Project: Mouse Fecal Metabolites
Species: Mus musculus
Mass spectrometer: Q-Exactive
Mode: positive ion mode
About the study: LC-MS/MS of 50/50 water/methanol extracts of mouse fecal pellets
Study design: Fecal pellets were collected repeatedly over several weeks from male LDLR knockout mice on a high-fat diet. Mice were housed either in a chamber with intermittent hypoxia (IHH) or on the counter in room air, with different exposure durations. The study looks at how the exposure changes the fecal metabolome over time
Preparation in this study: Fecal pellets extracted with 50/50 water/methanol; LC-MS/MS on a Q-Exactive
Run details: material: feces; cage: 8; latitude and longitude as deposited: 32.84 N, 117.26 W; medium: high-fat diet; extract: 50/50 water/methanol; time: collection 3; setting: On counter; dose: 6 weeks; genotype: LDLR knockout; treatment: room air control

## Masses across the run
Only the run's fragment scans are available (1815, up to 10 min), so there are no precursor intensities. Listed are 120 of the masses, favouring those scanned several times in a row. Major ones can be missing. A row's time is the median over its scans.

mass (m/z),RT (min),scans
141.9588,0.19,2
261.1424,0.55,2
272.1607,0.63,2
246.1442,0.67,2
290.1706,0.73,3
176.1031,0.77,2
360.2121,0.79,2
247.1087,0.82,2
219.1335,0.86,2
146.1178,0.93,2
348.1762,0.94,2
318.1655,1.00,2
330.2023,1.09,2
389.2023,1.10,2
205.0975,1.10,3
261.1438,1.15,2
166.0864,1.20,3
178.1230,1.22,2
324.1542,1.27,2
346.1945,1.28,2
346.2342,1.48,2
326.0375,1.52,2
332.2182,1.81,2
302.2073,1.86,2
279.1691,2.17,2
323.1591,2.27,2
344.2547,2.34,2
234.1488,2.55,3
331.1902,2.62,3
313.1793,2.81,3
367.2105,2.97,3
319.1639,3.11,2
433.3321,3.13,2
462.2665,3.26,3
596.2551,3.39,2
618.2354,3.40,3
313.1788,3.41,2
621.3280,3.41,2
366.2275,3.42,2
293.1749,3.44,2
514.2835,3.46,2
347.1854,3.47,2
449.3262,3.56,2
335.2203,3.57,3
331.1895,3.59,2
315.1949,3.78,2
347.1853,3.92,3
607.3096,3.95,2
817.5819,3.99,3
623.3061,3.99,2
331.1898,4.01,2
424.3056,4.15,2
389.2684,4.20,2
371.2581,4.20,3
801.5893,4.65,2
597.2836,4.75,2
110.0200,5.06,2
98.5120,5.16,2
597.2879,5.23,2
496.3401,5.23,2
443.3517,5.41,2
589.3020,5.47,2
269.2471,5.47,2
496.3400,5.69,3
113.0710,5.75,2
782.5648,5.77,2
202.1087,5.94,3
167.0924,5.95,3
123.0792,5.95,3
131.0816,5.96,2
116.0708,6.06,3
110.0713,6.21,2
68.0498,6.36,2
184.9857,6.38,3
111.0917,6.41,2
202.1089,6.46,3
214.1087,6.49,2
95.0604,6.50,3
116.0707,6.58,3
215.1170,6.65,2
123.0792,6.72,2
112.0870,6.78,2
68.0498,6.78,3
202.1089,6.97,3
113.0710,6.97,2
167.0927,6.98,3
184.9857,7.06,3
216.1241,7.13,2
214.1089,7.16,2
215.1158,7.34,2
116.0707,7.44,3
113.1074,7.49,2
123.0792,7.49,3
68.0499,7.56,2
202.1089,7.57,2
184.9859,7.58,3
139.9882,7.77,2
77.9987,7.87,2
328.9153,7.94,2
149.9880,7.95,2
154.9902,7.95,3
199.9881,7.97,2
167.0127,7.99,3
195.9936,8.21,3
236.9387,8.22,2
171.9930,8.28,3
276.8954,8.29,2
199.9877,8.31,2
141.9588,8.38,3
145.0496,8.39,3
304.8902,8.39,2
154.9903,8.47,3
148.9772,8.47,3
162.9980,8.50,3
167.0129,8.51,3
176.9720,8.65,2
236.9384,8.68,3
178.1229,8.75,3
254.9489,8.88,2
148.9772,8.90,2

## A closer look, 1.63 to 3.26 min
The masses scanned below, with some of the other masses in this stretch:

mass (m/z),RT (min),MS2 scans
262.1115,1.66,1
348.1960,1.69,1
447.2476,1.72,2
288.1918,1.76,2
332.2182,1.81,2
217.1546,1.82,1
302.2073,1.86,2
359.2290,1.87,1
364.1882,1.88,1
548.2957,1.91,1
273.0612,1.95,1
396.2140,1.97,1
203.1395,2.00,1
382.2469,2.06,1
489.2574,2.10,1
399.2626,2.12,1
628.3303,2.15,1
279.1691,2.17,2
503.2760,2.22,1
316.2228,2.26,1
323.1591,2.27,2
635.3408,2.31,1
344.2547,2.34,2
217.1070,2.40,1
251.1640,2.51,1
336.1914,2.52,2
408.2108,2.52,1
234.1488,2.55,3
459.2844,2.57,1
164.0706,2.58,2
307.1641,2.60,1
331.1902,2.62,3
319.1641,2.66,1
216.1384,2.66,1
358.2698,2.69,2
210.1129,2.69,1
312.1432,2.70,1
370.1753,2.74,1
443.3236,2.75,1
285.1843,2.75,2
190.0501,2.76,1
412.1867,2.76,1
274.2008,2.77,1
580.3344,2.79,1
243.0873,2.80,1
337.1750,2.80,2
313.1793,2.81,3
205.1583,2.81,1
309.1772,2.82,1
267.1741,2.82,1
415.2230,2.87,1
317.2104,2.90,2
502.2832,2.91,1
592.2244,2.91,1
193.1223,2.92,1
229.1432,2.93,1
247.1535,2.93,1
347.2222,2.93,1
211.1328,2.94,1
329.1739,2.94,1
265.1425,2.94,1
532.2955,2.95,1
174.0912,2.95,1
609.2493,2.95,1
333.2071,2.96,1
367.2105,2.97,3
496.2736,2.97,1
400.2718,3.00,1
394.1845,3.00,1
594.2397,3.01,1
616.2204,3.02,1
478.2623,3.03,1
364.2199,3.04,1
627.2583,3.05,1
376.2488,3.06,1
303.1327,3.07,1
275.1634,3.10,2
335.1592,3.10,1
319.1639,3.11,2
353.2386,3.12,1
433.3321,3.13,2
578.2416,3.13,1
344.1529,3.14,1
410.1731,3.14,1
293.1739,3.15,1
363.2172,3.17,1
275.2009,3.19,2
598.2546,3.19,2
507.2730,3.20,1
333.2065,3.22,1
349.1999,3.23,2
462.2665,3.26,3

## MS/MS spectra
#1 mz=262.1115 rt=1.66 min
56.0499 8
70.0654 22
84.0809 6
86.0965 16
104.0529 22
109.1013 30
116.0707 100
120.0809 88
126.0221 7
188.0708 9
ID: Composition C11H20NO4S+; not identified further. This scan alone may not settle the call.
Annotated peaks:
126.0221 C2H8NO3S+ (loss of C9H12O)
120.0809 C8H10N+
116.0707 C5H10NO2+ (loss of C6H10O2S)
109.1013 C8H13+ (loss of C3H7NO4S)
104.0529 C4H10NS+ (loss of C7H10O4)
86.0965 C5H12N+ (loss of C6H8O4S)
84.0809 C5H10N+ (loss of C6H10O4S)
70.0654 C4H8N+ (loss of C7H12O4S)
56.0499 C3H6N+

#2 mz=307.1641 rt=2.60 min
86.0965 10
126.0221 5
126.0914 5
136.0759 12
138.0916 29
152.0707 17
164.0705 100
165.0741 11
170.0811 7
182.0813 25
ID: Composition C16H23N2O4+; not identified further.
Annotated peaks:
182.0813 C9H12NO3+ (loss of C7H11NO)
170.0811 C8H12NO3+ (loss of C8H11NO)
164.0705 C9H10NO2+ (loss of C7H13NO2)
152.0707 C8H10NO2+ (loss of C8H13NO2)
138.0916 C8H12NO+ (loss of C8H11NO3)
136.0759 C8H10NO+ (loss of C8H13NO3)
126.0914 C7H12NO+ (loss of C9H11NO3)
86.0965 C5H12N+

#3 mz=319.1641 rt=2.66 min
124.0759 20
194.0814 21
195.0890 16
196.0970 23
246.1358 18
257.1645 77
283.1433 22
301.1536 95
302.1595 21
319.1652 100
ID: C17H23N2O4+; most likely C17H22N2O4 as [M+H]+. No structure assigned.
Annotated peaks:
319.1652 C17H23N2O4+ precursor
301.1536 C17H21N2O3+ (loss of H2O)
283.1433 C17H19N2O2+ (loss of 2 H2O)
257.1645 C16H21N2O+ (loss of CH2O3)
246.1358 C14H18N2O2+•
196.0970 C10H14NO3+ (loss of C7H9NO)
195.0890 C10H13NO3+•
194.0814 C10H12NO3+ (loss of C7H11NO)
124.0759 C7H10NO+ (loss of C10H13NO3)

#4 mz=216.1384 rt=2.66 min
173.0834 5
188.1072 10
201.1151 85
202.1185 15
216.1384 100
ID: Composition C14H18NO+; not identified further.
Annotated peaks:
216.1384 C14H18NO+ precursor
201.1151 C13H15NO+•
188.1072 C12H14NO+ (loss of C2H4)

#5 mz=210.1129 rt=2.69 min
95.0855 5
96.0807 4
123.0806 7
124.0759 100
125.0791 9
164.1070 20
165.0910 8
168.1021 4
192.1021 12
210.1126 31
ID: Composition C11H16NO3+; not identified further.
Annotated peaks:
210.1126 C11H16NO3+ precursor
192.1021 C11H14NO2+ (loss of H2O)
168.1021 C9H14NO2+ (loss of C2H2O)
165.0910 C10H13O2+ (loss of CH3NO)
164.1070 C10H14NO+ (loss of CH2O2)
124.0759 C7H10NO+ (loss of C4H6O2)
123.0806 C8H11O+ (loss of C3H5NO2)
96.0807 C6H10N+ (loss of C5H6O3)
95.0855 C7H11+ (loss of C4H5NO3)

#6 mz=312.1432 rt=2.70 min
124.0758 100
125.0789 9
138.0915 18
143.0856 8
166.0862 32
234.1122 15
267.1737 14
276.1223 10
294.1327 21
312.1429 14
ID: Ion formula probably C15H22NO6+.
Ranked candidates for C15H21NO6 [M+H]+:
Domoic acid, CC(=CC=CC(C)C(=O)O)C1CNC(C(=O)O)C1CC(=O)O 22%
something else 78%
Annotated peaks:
312.1429 C15H22NO6+ precursor
294.1327 C15H20NO5+ (loss of H2O)
276.1223 C15H18NO4+ (loss of 2 H2O)
234.1122 C13H16NO3+ (loss of C2H6O3)
166.0862 C9H12NO2+ (loss of C6H10O4)
143.0856 C11H11+ (loss of C4H11NO6)
138.0915 C8H12NO+ (loss of C7H10O5)
124.0758 C7H10NO+ (loss of C8H12O5)

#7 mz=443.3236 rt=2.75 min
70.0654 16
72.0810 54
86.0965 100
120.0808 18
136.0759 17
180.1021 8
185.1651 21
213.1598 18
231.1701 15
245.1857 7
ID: C22H43N4O5+; most likely C22H42N4O5 as [M+H]+. No structure assigned.
Annotated peaks:
245.1857 C12H25N2O3+ (loss of C10H18N2O2)
231.1701 C11H23N2O3+
213.1598 C11H21N2O2+
185.1651 C10H21N2O+
180.1021 C10H14NO2+
136.0759 C8H10NO+
120.0808 C8H10N+
86.0965 C5H12N+
72.0810 C4H10N+
70.0654 C4H8N+

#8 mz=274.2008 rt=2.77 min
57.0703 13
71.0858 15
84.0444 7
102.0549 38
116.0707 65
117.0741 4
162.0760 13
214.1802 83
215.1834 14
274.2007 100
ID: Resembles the [M+H]+ spectrum of a known compound (CCCCCCCCNC(CC(=O)O)C(=O)O, m/z 246.1700); the precursor differs by +C2H4. Likely C14H27NO4, observed as [M+H]+. Treat the relationship as a lead only.
Annotated peaks:
274.2007 C14H28NO4+ precursor
214.1802 C12H24NO2+ (loss of C2H4O2)
162.0760 C6H12NO4+ (loss of C8H16)
116.0707 C5H10NO2+ (loss of C9H18O2)
102.0549 C4H8NO2+ (loss of C10H20O2)
84.0444 C4H6NO+ (loss of C10H22O3)
71.0858 C5H11+
57.0703 C4H9+

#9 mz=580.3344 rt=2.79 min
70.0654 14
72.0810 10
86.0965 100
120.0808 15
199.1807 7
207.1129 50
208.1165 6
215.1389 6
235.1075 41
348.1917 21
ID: C28H46N5O8+; most likely C28H45N5O8 as [M+H]+. No structure assigned.
Annotated peaks:
348.1917 C18H26N3O4+
235.1075 C12H15N2O3+
215.1389 C10H19N2O3+
207.1129 C11H15N2O2+
199.1807 C11H23N2O+
120.0808 C8H10N+
86.0965 C5H12N+
72.0810 C4H10N+
70.0654 C4H8N+

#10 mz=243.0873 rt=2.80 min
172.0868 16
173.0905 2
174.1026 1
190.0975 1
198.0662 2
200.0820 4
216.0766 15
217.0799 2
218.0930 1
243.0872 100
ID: [M+H]+ of lumichrome (C12H10N4O2); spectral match. Cc1cc2nc3[nH]c(=O)[nH]c(=O)c3nc2cc1C.
Annotated peaks:
243.0872 C12H11N4O2+ precursor
216.0766 C11H10N3O2+ (loss of HCN)
200.0820 C11H10N3O+ (loss of HNCO)
198.0662 C11H8N3O+ (loss of CH3NO)
172.0868 C10H10N3+ (loss of C2HNO2)

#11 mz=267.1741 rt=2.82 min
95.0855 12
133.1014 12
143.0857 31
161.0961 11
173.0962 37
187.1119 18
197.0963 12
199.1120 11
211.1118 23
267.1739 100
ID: Composition C19H23O+; not identified further.
Annotated peaks:
267.1739 C19H23O+ precursor
211.1118 C15H15O+ (loss of C4H8)
199.1120 C14H15O+ (loss of C5H8)
197.0963 C14H13O+ (loss of C5H10)
187.1119 C13H15O+ (loss of C6H8)
173.0962 C12H13O+ (loss of C7H10)
161.0961 C11H13O+ (loss of C8H10)
143.0857 C11H11+ (loss of C8H12O)
133.1014 C10H13+ (loss of C9H10O)
95.0855 C7H11+ (loss of C12H12O)

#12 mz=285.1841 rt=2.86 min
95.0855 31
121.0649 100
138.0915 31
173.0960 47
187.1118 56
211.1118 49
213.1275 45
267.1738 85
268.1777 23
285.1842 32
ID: Formula only (level 4): ion C19H25O2+; adduct uncertain.
Annotated peaks:
285.1842 C19H25O2+ precursor
267.1738 C19H23O+ (loss of H2O)
213.1275 C15H17O+ (loss of C4H8O)
211.1118 C15H15O+ (loss of C4H10O)
187.1118 C13H15O+ (loss of C6H10O)
173.0960 C12H13O+ (loss of C7H12O)
121.0649 C8H9O+ (loss of C11H16O)
95.0855 C7H11+ (loss of C12H14O2)

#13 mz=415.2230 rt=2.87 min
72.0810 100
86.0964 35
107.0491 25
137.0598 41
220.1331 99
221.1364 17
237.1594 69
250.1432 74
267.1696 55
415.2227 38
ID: C23H31N2O5+; most likely C23H30N2O5 as [M+H]+. No structure assigned.
Ranked candidates for C23H30N2O5 [M+H]+:
COc1cc(CCC(=O)NCCCCNC(=O)CCc2ccc(O)cc2)ccc1O (in silico) 21%
something else 79%
Annotated peaks:
415.2227 C23H31N2O5+ precursor
267.1696 C14H23N2O3+ (loss of C9H8O2)
250.1432 C14H20NO3+ (loss of C9H11NO2)
237.1594 C13H21N2O2+ (loss of C10H10O3)
220.1331 C13H18NO2+ (loss of C10H13NO3)
137.0598 C8H9O2+
107.0491 C7H7O+
86.0964 C5H12N+
72.0810 C4H10N+

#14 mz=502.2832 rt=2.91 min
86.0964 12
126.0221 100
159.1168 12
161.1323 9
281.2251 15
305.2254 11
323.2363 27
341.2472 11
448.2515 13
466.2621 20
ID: C25H44NO7S+; most likely C25H43NO7S as [M+H]+. No structure assigned.
Ranked candidates for C25H43NO7S [M+H]+:
CC(CC(=O)NCCS(=O)(=O)O)C1CCC2C3C(O)C(O)C4CC(O)CCC4(C)C3CCC12C (in silico) 13%
CC(CC(=O)NCCS(=O)(=O)O)C1CCC2C3C(O)CC4CC(O)CCC4(C)C3CC(O)C12C 6%
CC12CCC(O)CC1CC(O)C1C2CCC2(C)C(C(CO)CC(=O)NCCS(=O)(=O)O)CCC12 (in silico) 3%
something else 78%
Annotated peaks:
466.2621 C25H40NO5S+ (loss of 2 H2O)
448.2515 C25H38NO4S+ (loss of 3 H2O)
341.2472 C23H33O2+
323.2363 C23H31O+
305.2254 C23H29+
161.1323 C12H17+
159.1168 C12H15+
126.0221 C2H8NO3S+
86.0964 C5H12N+

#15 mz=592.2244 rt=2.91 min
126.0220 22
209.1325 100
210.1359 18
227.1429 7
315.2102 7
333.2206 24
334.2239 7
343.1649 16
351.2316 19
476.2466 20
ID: Composition C26H42NO10S2+; not identified further.
Annotated peaks:
476.2466 C22H38NO10+ (loss of C4H4S2)
351.2316 C24H31O2+
333.2206 C24H29O+
315.2102 C24H27+
227.1429 C16H19O+
209.1325 C16H17+
126.0220 C2H8NO3S+

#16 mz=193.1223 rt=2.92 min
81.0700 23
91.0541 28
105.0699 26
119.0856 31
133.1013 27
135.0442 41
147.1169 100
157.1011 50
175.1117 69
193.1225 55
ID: Composition C12H17O2+; not identified further. May be an in-source fragment.
Annotated peaks:
193.1225 C12H17O2+ precursor
175.1117 C12H15O+ (loss of H2O)
157.1011 C12H13+ (loss of 2 H2O)
147.1169 C11H15+ (loss of CH2O2)
135.0442 C8H7O2+ (loss of C4H10)
133.1013 C10H13+ (loss of C2H4O2)
119.0856 C9H11+ (loss of C3H6O2)
105.0699 C8H9+ (loss of C4H8O2)
91.0541 C7H7+ (loss of C5H10O2)
81.0700 C6H9+ (loss of C6H8O2)

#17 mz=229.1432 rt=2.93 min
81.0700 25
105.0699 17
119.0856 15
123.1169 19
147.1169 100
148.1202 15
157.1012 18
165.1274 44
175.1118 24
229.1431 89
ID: Composition C12H21O4+; not identified further.
Annotated peaks:
229.1431 C12H21O4+ precursor
175.1118 C12H15O+ (loss of 3 H2O)
165.1274 C11H17O+ (loss of CH2O2 + H2O)
157.1012 C12H13+
147.1169 C11H15+
123.1169 C9H15+ (loss of C3H6O4)
119.0856 C9H11+
105.0699 C8H9+
81.0700 C6H9+ (loss of C6H12O4)

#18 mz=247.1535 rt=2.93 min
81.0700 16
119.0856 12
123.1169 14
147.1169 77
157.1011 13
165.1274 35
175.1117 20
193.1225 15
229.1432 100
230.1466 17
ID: C12H23O5+; most likely C12H22O5 as [M+H]+. No structure assigned.
Annotated peaks:
229.1432 C12H21O4+ (loss of H2O)
193.1225 C12H17O2+ (loss of 3 H2O)
175.1117 C12H15O+
165.1274 C11H17O+
157.1011 C12H13+
147.1169 C11H15+
123.1169 C9H15+ (loss of C3H8O5)
119.0856 C9H11+
81.0700 C6H9+ (loss of C6H14O5)

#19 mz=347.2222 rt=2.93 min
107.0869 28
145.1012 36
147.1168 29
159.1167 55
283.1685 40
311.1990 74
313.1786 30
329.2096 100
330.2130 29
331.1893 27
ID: Level 3: related to the [M+H]+ ion of Digitoxigenin, CC12CCC(O)CC1CCC1C2CCC2(C)C(C3=CC(=O)OC3)CCC12O, with -C2H4 (-28.0313 Da). So [M+H]+ of C21H30O4. The link is tentative.
Annotated peaks:
329.2096 C21H29O3+ (loss of H2O)
311.1990 C21H27O2+ (loss of 2 H2O)
159.1167 C12H15+ (loss of C9H16O4)
147.1168 C11H15+
145.1012 C11H13+

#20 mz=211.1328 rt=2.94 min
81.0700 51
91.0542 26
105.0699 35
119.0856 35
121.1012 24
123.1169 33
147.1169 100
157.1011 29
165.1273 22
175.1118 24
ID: Comes out with scan 18, and together they fit one molecule, C12H22O5, as [M+H]+ there and [M+H-2H2O]+ here. The ion is then C12H19O3+.
Annotated peaks:
175.1118 C12H15O+ (loss of 2 H2O)
165.1273 C11H17O+ (loss of CH2O2)
157.1011 C12H13+ (loss of 3 H2O)
147.1169 C11H15+ (loss of CH2O2 + H2O)
123.1169 C9H15+ (loss of C3H4O3)
121.1012 C9H13+ (loss of C3H6O3)
119.0856 C9H11+ (loss of C3H8O3)
105.0699 C8H9+ (loss of C4H10O3)
91.0542 C7H7+ (loss of C5H12O3)
81.0700 C6H9+ (loss of C6H10O3)

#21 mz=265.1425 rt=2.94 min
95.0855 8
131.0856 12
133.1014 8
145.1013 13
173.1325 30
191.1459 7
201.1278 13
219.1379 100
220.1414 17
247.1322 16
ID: C15H21O4+; most likely C15H20O4 as [M+H]+. No structure assigned.
Ranked candidates for C15H20O4 [M+H]+:
C=C1C(=O)OCC1CC=C(C)CC1CC(C)C(=O)O1 22%
coriolopsin B, CC1(C)CC2=C(C(=O)O)C3CCC(C)(OC3=O)C2C1 3%
something else 75%
Annotated peaks:
247.1322 C15H19O3+ (loss of H2O)
219.1379 C14H19O2+ (loss of CH2O2)
201.1278 C14H17O+ (loss of CH2O2 + H2O)
173.1325 C13H17+ (loss of C2H4O4)
145.1013 C11H13+ (loss of C4H8O4)
133.1014 C10H13+ (loss of C5H8O4)
131.0856 C10H11+ (loss of C5H10O4)
95.0855 C7H11+ (loss of C8H10O4)

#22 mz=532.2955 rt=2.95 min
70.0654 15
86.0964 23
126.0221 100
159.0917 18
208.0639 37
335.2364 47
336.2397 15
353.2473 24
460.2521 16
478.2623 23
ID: C26H46NO8S+; most likely C26H45NO8S as [M+H]+. No structure assigned. Class: Steroids and steroid derivatives.
Ranked candidates for C26H45NO8S [M+H]+:
CC(CCC(=O)NCCS(=O)(=O)O)C1CCC2(O)C3C(O)CC4CC(O)CC(O)C4(C)C3CCC12C 4%
CC(CCC(=O)NCCS(=O)(=O)O)C1CCC2C3C(O)C(O)C4CC(O)CCC4(C)C3CC(O)C12C (in silico) 3%
CC(CCC(=O)NCCS(=O)(=O)O)C1C(O)CC2C3C(O)C(O)C4CC(O)CCC4(C)C3CCC21C (in silico) 3%
something else 90%
Annotated peaks:
478.2623 C26H40NO5S+ (loss of 3 H2O)
460.2521 C26H38NO4S+
353.2473 C24H33O2+
335.2364 C24H31O+
208.0639 C7H14NO4S+
126.0221 C2H8NO3S+
86.0964 C5H12N+
70.0654 C4H8N+

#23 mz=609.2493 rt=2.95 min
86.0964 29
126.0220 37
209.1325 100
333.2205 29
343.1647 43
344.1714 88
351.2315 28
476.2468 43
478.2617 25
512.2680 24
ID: C26H45N2O10S2+; most likely C26H41NO10S2 as [M+NH4]+. No structure assigned.
Annotated peaks:
512.2680 C26H42NO7S+ (loss of H3NO3S)
478.2617 C22H40NO10+ (loss of C4H5NS2)
126.0220 C2H8NO3S+
86.0964 C5H12N+

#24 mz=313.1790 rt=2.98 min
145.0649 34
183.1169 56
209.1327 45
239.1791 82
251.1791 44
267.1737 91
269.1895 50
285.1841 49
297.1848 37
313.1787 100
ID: Formula only (level 4): ion C20H25O3+; adduct uncertain.
Annotated peaks:
313.1787 C20H25O3+ precursor
285.1841 C19H25O2+ (loss of CO)
269.1895 C19H25O+ (loss of CO2)
267.1737 C19H23O+ (loss of CH2O2)
251.1791 C19H23+ (loss of CH2O3)
239.1791 C18H23+ (loss of C2H2O3)
209.1327 C16H17+ (loss of C4H8O3)
183.1169 C14H15+ (loss of C6H10O3)
145.0649 C10H9O+ (loss of C10H16O2)

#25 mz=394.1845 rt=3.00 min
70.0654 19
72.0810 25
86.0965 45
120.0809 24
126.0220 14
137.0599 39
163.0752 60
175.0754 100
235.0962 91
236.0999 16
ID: Composition C20H28NO7+; not identified further.
Annotated peaks:
235.0962 C13H15O4+ (loss of C7H13NO3)
175.0754 C11H11O2+
163.0752 C10H11O2+
137.0599 C8H9O2+

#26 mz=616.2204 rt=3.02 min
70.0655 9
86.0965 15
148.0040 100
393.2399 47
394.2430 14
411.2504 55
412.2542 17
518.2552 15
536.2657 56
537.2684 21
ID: C26H43NNaO10S2+; most likely C26H43NO10S2 as [M+Na]+. No structure assigned.
Ranked candidates for C26H43NO10S2 [M+Na]+:
CC(CCC(=O)NCCS(=O)(=O)O)C1CCC2C3C(=O)CC4CC(OS(=O)(=O)O)CCC4(C)C3CC(O)C12C (in silico) 7%
CC(CCC(=O)NCCS(=O)(=O)O)C1CCC2C3C(OS(=O)(=O)O)CC4CC(=O)CCC4(C)C3CC(O)C12C (in silico) 4%
something else 89%
Annotated peaks:
536.2657 C26H43NNaO7S+ (loss of SO3)
518.2552 C26H41NNaO6S+ (loss of H2O4S)
411.2504 C24H36NaO4+
86.0965 C5H12N+
70.0655 C4H8N+

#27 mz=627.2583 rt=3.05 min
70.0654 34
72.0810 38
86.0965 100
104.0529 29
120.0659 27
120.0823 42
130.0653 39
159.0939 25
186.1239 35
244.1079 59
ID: Small ions: 130.0653 C9H8N+, 120.0659 C4H10NO3+, 86.0965 C5H12N+, 72.0810 C4H10N+, 70.0654 C4H8N+. Possible markers: 130.0653 (indole methylene), 86.0965 (leucine or isoleucine immonium), 70.0654 (proline immonium). No confident formula. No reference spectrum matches.

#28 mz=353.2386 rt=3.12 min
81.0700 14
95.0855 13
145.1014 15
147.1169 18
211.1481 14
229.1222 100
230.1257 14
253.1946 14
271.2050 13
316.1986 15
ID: Small ions: 147.1169 C11H15+, 145.1014 C11H13+, 95.0855 C7H11+, 81.0700 C6H9+. No confident formula. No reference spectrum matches.

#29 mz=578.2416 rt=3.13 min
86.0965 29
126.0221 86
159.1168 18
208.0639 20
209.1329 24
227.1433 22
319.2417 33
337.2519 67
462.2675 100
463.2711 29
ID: Tentatively 3-Sulfocholyltaurine, CC(CCC(=O)NCCS(=O)(=O)O)C1CCC2C3C(O)CC4CC(OS(=O)(=O)O)CCC4(C)C3CC(O)C12C or a related isomer (C26H45NO10S2, [M+H-H2O]+).
Ranked candidates:
3-Sulfocholyltaurine, CC(CCC(=O)NCCS(=O)(=O)O)C1CCC2C3C(O)CC4CC(OS(=O)(=O)O)CCC4(C)C3CC(O)C12C as [M+H-H2O]+ 20%
CC(CCC(=O)NCCS(=O)(=O)O)C1CCC2C3C(OS(=O)(=O)O)CC4CC(O)CCC4(C)C3CC(O)C12C as [M+H-H2O]+ 7%
CC(CCC(=O)NCCS(=O)(=O)O)C1CCC2C3C(O)C=C4CC(OS(=O)(=O)O)CCC4(C)C3CCC12C as [M+H]+ 6%
something else 67%
Annotated peaks:
462.2675 C22H40NO9+ (loss of C4H4S2)
337.2519 C24H33O+
319.2417 C24H31+
227.1433 C16H19O+
209.1329 C16H17+
208.0639 C7H14NO4S+
159.1168 C12H15+
126.0221 C2H8NO3S+
86.0965 C5H12N+

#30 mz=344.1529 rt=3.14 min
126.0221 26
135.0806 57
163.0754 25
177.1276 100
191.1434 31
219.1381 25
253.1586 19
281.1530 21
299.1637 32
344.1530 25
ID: C16H26NO5S+; most likely C16H25NO5S as [M+H]+. No structure assigned.
Annotated peaks:
344.1530 C16H26NO5S+ precursor
219.1381 C14H19O2+ (loss of C2H7NO3S)
191.1434 C13H19O+ (loss of C3H7NO4S)
177.1276 C12H17O+ (loss of C4H9NO4S)
163.0754 C10H11O2+ (loss of C6H15NO3S)
135.0806 C9H11O+
126.0221 C2H8NO3S+

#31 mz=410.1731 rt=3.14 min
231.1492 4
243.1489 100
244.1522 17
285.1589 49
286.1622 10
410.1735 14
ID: Ion formula probably C19H28N3O5S+.
Annotated peaks:
410.1735 C19H28N3O5S+ precursor
285.1589 C17H21N2O2+ (loss of C2H7NO3S)
243.1489 C15H19N2O+ (loss of C4H9NO4S)
231.1492 C14H19N2O+ (loss of C5H9NO4S)

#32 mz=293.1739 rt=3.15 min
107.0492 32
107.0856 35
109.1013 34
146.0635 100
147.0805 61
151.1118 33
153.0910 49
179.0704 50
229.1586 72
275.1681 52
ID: Neutral losses: CH2O2 + H2O to 229.1586. Small ions: 109.1013 C8H13+, 107.0856 C8H11+. No confident formula. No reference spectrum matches.

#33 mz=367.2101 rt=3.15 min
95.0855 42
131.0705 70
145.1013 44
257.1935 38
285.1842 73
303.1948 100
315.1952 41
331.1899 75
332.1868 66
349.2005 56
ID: Neutral losses: H2O to 349.2005, 2 H2O to 331.1899, CH2O2 + H2O to 303.1948. Small ions: 145.1013 C11H13+, 95.0855 C7H11+. No confident formula. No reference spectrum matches.

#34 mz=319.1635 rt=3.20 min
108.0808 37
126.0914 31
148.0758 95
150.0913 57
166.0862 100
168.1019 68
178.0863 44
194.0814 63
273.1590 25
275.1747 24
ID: C17H23N2O4+; most likely C17H22N2O4 as [M+H]+. No structure assigned.
Annotated peaks:
275.1747 C16H23N2O2+ (loss of CO2)
273.1590 C16H21N2O2+ (loss of CH2O2)
194.0814 C10H12NO3+ (loss of C7H11NO)
178.0863 C10H12NO2+ (loss of C7H11NO2)
168.1019 C9H14NO2+ (loss of C8H9NO2)
166.0862 C9H12NO2+ (loss of C8H11NO2)
150.0913 C9H12NO+ (loss of C8H11NO3)
148.0758 C9H10NO+ (loss of C8H13NO3)
126.0914 C7H12NO+ (loss of C10H11NO3)
108.0808 C7H10N+

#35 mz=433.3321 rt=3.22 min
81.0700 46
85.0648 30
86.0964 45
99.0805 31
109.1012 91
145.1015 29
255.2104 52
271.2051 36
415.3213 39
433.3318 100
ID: Neutral losses: H2O to 415.3213. Small ions: 145.1015 C11H13+, 109.1012 C8H13+, 86.0964 C5H12N+, 81.0700 C6H9+. Possible markers: 86.0964 (leucine or isoleucine immonium). No confident formula. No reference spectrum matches.

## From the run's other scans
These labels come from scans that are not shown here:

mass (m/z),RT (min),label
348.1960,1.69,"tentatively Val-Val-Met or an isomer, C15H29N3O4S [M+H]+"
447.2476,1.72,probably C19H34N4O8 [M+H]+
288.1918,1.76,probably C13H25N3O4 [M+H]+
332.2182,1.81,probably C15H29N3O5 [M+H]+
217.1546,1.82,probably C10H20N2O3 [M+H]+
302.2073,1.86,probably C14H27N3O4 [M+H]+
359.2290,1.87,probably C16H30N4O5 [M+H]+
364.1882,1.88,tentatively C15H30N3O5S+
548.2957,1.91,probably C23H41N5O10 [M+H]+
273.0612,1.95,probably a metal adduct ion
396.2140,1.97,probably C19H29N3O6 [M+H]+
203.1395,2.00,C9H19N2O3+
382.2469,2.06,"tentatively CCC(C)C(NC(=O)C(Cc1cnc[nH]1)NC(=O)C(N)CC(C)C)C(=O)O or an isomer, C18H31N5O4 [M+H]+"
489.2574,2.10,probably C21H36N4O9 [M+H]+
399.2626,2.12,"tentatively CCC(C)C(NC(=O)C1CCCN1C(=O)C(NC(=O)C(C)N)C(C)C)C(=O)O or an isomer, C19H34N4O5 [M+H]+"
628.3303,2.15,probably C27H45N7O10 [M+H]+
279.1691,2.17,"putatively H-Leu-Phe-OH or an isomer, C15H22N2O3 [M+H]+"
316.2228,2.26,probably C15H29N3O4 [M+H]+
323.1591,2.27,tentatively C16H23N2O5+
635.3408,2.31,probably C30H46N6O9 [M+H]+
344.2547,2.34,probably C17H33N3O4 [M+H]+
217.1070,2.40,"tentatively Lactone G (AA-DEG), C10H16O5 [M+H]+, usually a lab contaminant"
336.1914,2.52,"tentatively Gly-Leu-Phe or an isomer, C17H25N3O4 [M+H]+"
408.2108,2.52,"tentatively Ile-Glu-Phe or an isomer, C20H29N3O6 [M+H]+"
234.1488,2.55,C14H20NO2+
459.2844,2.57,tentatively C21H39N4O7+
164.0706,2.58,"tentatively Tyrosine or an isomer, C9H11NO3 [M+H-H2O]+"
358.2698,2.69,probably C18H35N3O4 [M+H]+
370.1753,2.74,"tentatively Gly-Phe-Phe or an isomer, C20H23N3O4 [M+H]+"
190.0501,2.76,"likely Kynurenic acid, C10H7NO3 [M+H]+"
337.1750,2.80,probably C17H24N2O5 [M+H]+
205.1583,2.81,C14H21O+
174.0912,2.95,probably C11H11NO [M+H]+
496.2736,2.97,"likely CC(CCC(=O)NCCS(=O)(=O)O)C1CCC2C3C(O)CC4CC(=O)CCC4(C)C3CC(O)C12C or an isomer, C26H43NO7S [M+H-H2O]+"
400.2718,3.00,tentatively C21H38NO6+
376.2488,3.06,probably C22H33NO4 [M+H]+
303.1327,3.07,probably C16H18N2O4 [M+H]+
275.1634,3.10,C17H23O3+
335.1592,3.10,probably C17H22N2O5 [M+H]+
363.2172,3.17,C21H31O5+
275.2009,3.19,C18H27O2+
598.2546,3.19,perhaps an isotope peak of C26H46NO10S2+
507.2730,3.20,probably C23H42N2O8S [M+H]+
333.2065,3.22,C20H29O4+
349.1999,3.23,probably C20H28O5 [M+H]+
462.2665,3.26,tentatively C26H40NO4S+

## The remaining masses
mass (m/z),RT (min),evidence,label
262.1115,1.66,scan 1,probably C11H20NO4S+
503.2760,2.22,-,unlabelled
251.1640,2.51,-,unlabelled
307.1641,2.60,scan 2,C16H23N2O4+
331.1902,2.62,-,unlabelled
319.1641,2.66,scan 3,probably C17H22N2O4 [M+H]+
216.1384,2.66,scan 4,C14H18NO+
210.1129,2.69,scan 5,C11H16NO3+
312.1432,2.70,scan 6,tentatively C15H22NO6+
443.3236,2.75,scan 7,probably C22H42N4O5 [M+H]+
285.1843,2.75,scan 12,C19H25O2+
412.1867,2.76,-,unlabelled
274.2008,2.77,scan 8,probably C14H27NO4 [M+H]+
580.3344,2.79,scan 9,probably C28H45N5O8 [M+H]+
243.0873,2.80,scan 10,"putatively lumichrome, C12H10N4O2 [M+H]+"
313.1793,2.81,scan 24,C20H25O3+
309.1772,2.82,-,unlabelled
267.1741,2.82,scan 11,C19H23O+
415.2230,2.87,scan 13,probably C23H30N2O5 [M+H]+
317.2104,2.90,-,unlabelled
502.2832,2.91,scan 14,probably C25H43NO7S [M+H]+
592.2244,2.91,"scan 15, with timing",probably [M+H]+ of the molecule that gives 609.2493 (C26H41NO10S2)
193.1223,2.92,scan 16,C12H17O2+
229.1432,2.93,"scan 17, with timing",probably [M+H-H2O]+ of the molecule that gives 247.1535 (C12H22O5)
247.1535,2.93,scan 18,probably C12H22O5 [M+H]+
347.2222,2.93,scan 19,probably C21H30O4 [M+H]+
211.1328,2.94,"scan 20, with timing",probably [M+H-2H2O]+ of the molecule that gives 247.1535 (C12H22O5)
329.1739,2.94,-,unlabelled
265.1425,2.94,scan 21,probably C15H20O4 [M+H]+
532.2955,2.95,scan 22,probably C26H45NO8S [M+H]+
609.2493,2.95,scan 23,probably C26H41NO10S2 [M+NH4]+
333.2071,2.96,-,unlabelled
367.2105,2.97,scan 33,unlabelled
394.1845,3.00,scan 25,C20H28NO7+
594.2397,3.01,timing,probably [M+H]+ of the molecule that gives 616.2204 (C26H43NO10S2)
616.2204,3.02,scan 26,probably C26H43NO10S2 [M+Na]+
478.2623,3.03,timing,probably [M+H-2H2O]+ of the molecule that gives 496.2736 (C26H43NO7S)
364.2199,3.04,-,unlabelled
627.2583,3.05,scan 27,unlabelled
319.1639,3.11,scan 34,probably C17H22N2O4 [M+H]+
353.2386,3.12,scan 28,unlabelled
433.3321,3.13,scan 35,unlabelled
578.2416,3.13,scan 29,"tentatively 3-Sulfocholyltaurine or an isomer, C26H45NO10S2 [M+H-H2O]+"
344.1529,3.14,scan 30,probably C16H25NO5S [M+H]+
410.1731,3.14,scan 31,tentatively C19H28N3O5S+
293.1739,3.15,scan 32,unlabelled

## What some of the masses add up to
- At 2.93 min, 3 masses probably come from one molecule, C12H22O5: 247.1535 [M+H]+, 229.1432 [M+H-H2O]+ and 211.1328 [M+H-2H2O]+.
- At 2.95 min, 2 masses probably come from one molecule, C26H41NO10S2: 609.2493 [M+NH4]+ and 592.2244 [M+H]+.
- At 2.97 min, 2 masses probably come from one molecule, likely CC(CCC(=O)NCCS(=O)(=O)O)C1CCC2C3C(O)CC4CC(=O)CCC4(C)C3CC(O)C12C or an isomer (C26H43NO7S): 496.2736 [M+H-H2O]+ and 478.2623 [M+H-2H2O]+.
- At 3.02 min, 2 masses probably come from one molecule, C26H43NO10S2: 616.2204 [M+Na]+ and 594.2397 [M+H]+.